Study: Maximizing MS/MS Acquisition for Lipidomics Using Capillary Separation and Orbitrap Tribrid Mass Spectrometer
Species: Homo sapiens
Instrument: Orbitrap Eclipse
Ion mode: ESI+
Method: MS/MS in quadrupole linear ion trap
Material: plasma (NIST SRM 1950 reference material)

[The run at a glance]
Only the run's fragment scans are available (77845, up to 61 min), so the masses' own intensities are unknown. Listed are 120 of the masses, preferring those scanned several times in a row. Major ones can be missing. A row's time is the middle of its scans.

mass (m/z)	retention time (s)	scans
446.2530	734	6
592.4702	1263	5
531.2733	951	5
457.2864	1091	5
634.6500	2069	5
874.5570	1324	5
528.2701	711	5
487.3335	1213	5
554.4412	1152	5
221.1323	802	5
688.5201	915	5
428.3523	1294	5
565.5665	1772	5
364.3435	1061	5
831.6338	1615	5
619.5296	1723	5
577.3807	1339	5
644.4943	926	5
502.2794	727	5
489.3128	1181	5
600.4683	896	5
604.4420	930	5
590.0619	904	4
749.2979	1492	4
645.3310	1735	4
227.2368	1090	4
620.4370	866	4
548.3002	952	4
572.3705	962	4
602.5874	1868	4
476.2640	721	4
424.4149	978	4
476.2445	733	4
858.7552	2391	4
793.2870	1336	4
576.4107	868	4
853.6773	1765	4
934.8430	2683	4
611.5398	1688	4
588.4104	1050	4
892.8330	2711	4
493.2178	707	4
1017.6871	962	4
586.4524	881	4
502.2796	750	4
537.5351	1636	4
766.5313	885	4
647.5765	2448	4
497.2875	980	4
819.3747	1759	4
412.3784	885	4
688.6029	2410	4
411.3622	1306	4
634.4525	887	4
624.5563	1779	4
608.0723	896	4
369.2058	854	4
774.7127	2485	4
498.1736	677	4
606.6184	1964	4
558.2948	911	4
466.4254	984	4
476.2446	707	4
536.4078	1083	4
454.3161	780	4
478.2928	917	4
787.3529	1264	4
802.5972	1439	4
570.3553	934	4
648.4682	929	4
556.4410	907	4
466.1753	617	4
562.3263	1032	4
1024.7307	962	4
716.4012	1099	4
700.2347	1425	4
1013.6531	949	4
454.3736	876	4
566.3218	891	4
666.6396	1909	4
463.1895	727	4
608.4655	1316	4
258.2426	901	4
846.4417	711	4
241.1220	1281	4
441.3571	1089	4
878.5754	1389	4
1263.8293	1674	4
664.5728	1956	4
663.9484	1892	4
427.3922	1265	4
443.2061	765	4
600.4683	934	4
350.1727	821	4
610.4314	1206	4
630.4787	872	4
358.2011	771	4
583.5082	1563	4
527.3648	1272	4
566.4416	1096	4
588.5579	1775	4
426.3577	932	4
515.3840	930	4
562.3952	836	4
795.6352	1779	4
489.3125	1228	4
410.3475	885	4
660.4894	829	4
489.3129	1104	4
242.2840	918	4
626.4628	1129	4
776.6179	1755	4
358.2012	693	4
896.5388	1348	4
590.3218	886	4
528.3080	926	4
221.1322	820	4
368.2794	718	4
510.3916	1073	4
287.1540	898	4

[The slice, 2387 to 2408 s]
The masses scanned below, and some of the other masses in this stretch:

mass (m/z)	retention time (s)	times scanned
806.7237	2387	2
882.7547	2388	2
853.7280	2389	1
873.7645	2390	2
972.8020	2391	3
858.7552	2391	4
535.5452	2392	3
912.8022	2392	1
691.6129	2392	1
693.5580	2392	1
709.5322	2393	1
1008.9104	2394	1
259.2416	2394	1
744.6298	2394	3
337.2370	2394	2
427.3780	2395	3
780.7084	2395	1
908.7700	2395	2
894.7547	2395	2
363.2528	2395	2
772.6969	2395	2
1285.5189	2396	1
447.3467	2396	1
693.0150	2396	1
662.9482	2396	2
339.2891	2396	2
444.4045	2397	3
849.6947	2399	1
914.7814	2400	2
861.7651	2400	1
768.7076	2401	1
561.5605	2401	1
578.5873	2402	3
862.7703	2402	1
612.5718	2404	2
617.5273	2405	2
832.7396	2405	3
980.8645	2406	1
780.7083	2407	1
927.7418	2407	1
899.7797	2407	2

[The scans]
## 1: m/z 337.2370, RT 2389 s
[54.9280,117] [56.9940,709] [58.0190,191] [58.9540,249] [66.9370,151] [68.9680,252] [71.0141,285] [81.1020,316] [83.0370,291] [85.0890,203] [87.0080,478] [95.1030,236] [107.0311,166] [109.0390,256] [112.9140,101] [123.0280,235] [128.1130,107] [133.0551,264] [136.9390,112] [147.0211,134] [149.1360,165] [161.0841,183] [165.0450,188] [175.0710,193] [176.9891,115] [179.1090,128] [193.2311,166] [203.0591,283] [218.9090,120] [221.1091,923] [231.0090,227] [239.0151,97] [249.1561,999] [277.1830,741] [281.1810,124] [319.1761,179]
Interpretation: Best ion formula, uncertain: C20H33O4+. Some main peaks are unassigned, so the spectrum may be mixed.

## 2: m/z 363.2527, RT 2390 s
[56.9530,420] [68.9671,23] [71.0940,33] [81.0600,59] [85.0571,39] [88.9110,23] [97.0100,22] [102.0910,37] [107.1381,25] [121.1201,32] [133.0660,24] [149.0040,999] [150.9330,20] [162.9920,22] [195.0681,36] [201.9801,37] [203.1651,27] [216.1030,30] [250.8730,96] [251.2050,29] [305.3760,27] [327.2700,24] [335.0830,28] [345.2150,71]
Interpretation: The ion is C22H35O4+. A better scan would help confirm this. Some main peaks are unassigned, so the spectrum may be mixed.

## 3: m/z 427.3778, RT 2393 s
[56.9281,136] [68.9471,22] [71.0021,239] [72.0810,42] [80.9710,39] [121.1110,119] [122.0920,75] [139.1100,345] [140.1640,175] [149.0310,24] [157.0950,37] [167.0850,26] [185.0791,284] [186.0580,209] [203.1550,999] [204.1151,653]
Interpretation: The ion is C26H51O4+. A better scan would help confirm this. Some main peaks are unassigned, so the spectrum may be mixed.

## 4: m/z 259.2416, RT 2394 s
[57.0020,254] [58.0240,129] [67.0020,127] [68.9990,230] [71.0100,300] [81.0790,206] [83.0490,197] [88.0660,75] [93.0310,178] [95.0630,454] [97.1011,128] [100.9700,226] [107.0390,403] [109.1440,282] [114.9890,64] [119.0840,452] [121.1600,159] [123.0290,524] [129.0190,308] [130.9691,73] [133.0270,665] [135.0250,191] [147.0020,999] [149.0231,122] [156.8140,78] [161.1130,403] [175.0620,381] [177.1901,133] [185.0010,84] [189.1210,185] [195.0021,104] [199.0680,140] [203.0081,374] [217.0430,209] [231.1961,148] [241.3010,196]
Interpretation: No confident match or formula.

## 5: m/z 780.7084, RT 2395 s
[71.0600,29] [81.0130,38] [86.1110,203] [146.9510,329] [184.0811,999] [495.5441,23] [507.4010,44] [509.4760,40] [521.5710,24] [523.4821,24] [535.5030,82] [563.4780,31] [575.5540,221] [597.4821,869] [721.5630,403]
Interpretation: Best ion formula, uncertain: C48H94NO6+. A better scan would help confirm this. Some main peaks are unassigned, so the spectrum may be mixed.

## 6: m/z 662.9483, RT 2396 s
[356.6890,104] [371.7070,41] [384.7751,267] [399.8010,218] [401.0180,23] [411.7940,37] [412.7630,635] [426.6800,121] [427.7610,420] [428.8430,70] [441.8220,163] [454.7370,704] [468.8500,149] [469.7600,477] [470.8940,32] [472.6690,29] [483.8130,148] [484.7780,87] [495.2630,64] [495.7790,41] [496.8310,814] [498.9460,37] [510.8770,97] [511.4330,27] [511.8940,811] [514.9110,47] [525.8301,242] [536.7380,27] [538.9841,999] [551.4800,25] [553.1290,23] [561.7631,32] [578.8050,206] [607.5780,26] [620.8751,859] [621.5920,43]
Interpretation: Likely inorganic or metal-containing ion.

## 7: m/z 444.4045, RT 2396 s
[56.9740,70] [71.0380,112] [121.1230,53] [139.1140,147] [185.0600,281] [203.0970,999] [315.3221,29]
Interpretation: The ion is C26H54NO4+. A better scan would help confirm this. Some main peaks are unassigned, so the spectrum may be mixed.

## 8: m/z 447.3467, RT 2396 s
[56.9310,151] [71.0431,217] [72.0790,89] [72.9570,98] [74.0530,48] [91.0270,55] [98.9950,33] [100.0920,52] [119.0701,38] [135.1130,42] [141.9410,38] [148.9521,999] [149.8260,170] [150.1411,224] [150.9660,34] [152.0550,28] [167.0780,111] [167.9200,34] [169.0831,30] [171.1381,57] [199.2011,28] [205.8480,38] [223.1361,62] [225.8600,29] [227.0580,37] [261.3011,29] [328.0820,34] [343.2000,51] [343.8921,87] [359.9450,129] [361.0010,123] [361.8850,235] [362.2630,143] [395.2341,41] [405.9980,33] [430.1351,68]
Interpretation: Best ion formula, uncertain: C28H47O4+. Some main peaks are unassigned, so the spectrum may be mixed.

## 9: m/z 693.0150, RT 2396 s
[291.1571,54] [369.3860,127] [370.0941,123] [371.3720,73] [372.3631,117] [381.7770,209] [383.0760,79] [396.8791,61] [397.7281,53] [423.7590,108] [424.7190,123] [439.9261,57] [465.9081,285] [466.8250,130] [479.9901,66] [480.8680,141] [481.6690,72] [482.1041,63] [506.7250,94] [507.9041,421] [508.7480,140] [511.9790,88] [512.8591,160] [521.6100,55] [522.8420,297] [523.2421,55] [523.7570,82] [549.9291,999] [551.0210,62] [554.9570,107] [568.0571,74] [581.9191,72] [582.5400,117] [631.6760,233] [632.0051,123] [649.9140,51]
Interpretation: Likely inorganic or metal-containing ion.

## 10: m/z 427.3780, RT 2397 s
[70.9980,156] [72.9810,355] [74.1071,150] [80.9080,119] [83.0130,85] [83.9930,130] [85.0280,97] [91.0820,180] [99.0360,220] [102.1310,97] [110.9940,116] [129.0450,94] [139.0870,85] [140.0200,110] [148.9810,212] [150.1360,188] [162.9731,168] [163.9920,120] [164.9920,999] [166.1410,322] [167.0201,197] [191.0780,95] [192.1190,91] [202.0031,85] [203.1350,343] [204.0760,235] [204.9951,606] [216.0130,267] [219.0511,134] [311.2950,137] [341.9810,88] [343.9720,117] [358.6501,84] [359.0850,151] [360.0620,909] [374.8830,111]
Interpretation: Best ion formula, uncertain: C26H51O4+. Some main peaks are unassigned, so the spectrum may be mixed.

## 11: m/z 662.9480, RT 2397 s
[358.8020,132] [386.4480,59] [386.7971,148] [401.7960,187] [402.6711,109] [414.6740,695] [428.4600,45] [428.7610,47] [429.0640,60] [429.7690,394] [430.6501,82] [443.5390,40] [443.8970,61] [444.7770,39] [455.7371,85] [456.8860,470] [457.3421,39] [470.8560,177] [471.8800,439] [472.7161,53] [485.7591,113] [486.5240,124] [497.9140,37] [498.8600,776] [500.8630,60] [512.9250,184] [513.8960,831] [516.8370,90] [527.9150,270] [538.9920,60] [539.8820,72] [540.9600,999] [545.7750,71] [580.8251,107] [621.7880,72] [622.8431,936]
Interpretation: Likely inorganic or metal-containing ion.

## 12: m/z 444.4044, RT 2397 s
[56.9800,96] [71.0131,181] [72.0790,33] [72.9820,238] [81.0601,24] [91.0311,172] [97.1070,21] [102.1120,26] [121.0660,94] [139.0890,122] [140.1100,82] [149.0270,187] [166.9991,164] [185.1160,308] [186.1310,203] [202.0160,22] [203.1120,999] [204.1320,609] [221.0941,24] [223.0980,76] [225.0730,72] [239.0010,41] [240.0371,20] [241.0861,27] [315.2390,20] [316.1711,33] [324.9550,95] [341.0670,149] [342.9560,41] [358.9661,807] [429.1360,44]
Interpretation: Best ion formula, uncertain: C26H54NO4+. Some main peaks are unassigned, so the spectrum may be mixed.

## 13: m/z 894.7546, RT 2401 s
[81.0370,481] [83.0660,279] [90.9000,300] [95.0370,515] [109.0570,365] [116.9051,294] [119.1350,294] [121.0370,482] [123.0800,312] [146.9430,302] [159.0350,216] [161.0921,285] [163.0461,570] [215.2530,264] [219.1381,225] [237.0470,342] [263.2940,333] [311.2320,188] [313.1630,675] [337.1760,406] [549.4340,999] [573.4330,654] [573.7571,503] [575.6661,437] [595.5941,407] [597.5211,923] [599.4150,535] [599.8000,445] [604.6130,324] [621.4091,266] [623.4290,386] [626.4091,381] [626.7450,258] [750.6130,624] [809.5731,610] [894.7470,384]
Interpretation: Best ion formula, uncertain: C57H100NO6+. Some main peaks are unassigned, so the spectrum may be mixed.

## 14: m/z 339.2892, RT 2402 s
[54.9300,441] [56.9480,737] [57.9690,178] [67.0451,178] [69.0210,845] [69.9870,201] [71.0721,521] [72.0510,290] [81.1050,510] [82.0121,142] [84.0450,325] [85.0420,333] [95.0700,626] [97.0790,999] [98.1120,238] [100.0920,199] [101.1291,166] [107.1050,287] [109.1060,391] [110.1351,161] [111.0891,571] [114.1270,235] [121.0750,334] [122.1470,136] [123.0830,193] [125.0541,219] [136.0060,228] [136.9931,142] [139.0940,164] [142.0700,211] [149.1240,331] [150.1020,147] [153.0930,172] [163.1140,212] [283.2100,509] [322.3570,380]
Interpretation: Best ion formula, uncertain: C21H39O3+. May be an in-source fragment. Some main peaks are unassigned, so the spectrum may be mixed.

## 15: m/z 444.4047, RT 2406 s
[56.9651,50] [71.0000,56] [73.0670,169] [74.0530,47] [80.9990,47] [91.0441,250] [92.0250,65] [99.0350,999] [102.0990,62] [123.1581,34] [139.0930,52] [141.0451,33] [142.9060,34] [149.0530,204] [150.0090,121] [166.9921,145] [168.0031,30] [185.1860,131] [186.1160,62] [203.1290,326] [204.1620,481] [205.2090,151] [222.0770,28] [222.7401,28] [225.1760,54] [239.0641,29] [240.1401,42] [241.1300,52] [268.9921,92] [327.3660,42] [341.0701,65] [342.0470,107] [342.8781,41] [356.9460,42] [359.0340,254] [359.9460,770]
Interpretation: Best ion formula, uncertain: C26H54NO4+. Some main peaks are unassigned, so the spectrum may be mixed.

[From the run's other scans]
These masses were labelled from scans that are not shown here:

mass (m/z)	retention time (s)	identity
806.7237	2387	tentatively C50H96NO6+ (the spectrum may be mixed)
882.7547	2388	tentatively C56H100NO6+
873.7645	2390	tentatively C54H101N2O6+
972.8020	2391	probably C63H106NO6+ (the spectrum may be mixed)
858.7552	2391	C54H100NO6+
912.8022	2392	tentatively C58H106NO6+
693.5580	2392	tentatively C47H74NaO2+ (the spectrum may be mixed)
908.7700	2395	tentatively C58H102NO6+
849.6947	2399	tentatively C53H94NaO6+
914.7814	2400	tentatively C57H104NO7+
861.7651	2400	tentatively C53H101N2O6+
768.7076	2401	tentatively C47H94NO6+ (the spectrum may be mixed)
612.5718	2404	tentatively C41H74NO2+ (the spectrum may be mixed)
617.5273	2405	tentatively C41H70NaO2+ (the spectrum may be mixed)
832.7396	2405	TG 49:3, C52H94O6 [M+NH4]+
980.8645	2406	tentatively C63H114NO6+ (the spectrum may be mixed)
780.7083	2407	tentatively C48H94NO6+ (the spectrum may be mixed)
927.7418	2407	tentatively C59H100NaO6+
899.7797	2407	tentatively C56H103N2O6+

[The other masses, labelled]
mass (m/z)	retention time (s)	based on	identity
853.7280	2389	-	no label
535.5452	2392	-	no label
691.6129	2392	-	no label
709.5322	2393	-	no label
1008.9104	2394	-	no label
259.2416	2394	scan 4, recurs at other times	no label (perhaps background, or a peak's tail)
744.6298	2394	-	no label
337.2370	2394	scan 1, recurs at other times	tentatively C20H33O4+ (the spectrum may be mixed) (perhaps background, or a peak's tail)
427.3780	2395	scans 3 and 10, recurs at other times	probably C26H51O4+ (the spectrum may be mixed) (perhaps background, or a peak's tail)
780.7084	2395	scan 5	tentatively C48H94NO6+ (the spectrum may be mixed)
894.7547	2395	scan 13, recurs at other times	tentatively C57H100NO6+ (the spectrum may be mixed) (perhaps background, or a peak's tail)
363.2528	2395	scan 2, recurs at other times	probably C22H35O4+ (the spectrum may be mixed) (perhaps background, or a peak's tail)
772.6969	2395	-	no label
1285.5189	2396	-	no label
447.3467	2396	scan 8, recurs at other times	tentatively C28H47O4+ (the spectrum may be mixed) (perhaps background, or a peak's tail)
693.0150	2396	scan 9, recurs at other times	probably an inorganic or metal-containing ion (perhaps background, or a peak's tail)
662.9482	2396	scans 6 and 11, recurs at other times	probably an inorganic or metal-containing ion (perhaps background, or a peak's tail)
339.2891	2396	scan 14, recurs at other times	tentatively C21H39O3+ (the spectrum may be mixed) (perhaps background, or a peak's tail)
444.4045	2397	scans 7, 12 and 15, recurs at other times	probably C26H54NO4+ (the spectrum may be mixed) (perhaps background, or a peak's tail)
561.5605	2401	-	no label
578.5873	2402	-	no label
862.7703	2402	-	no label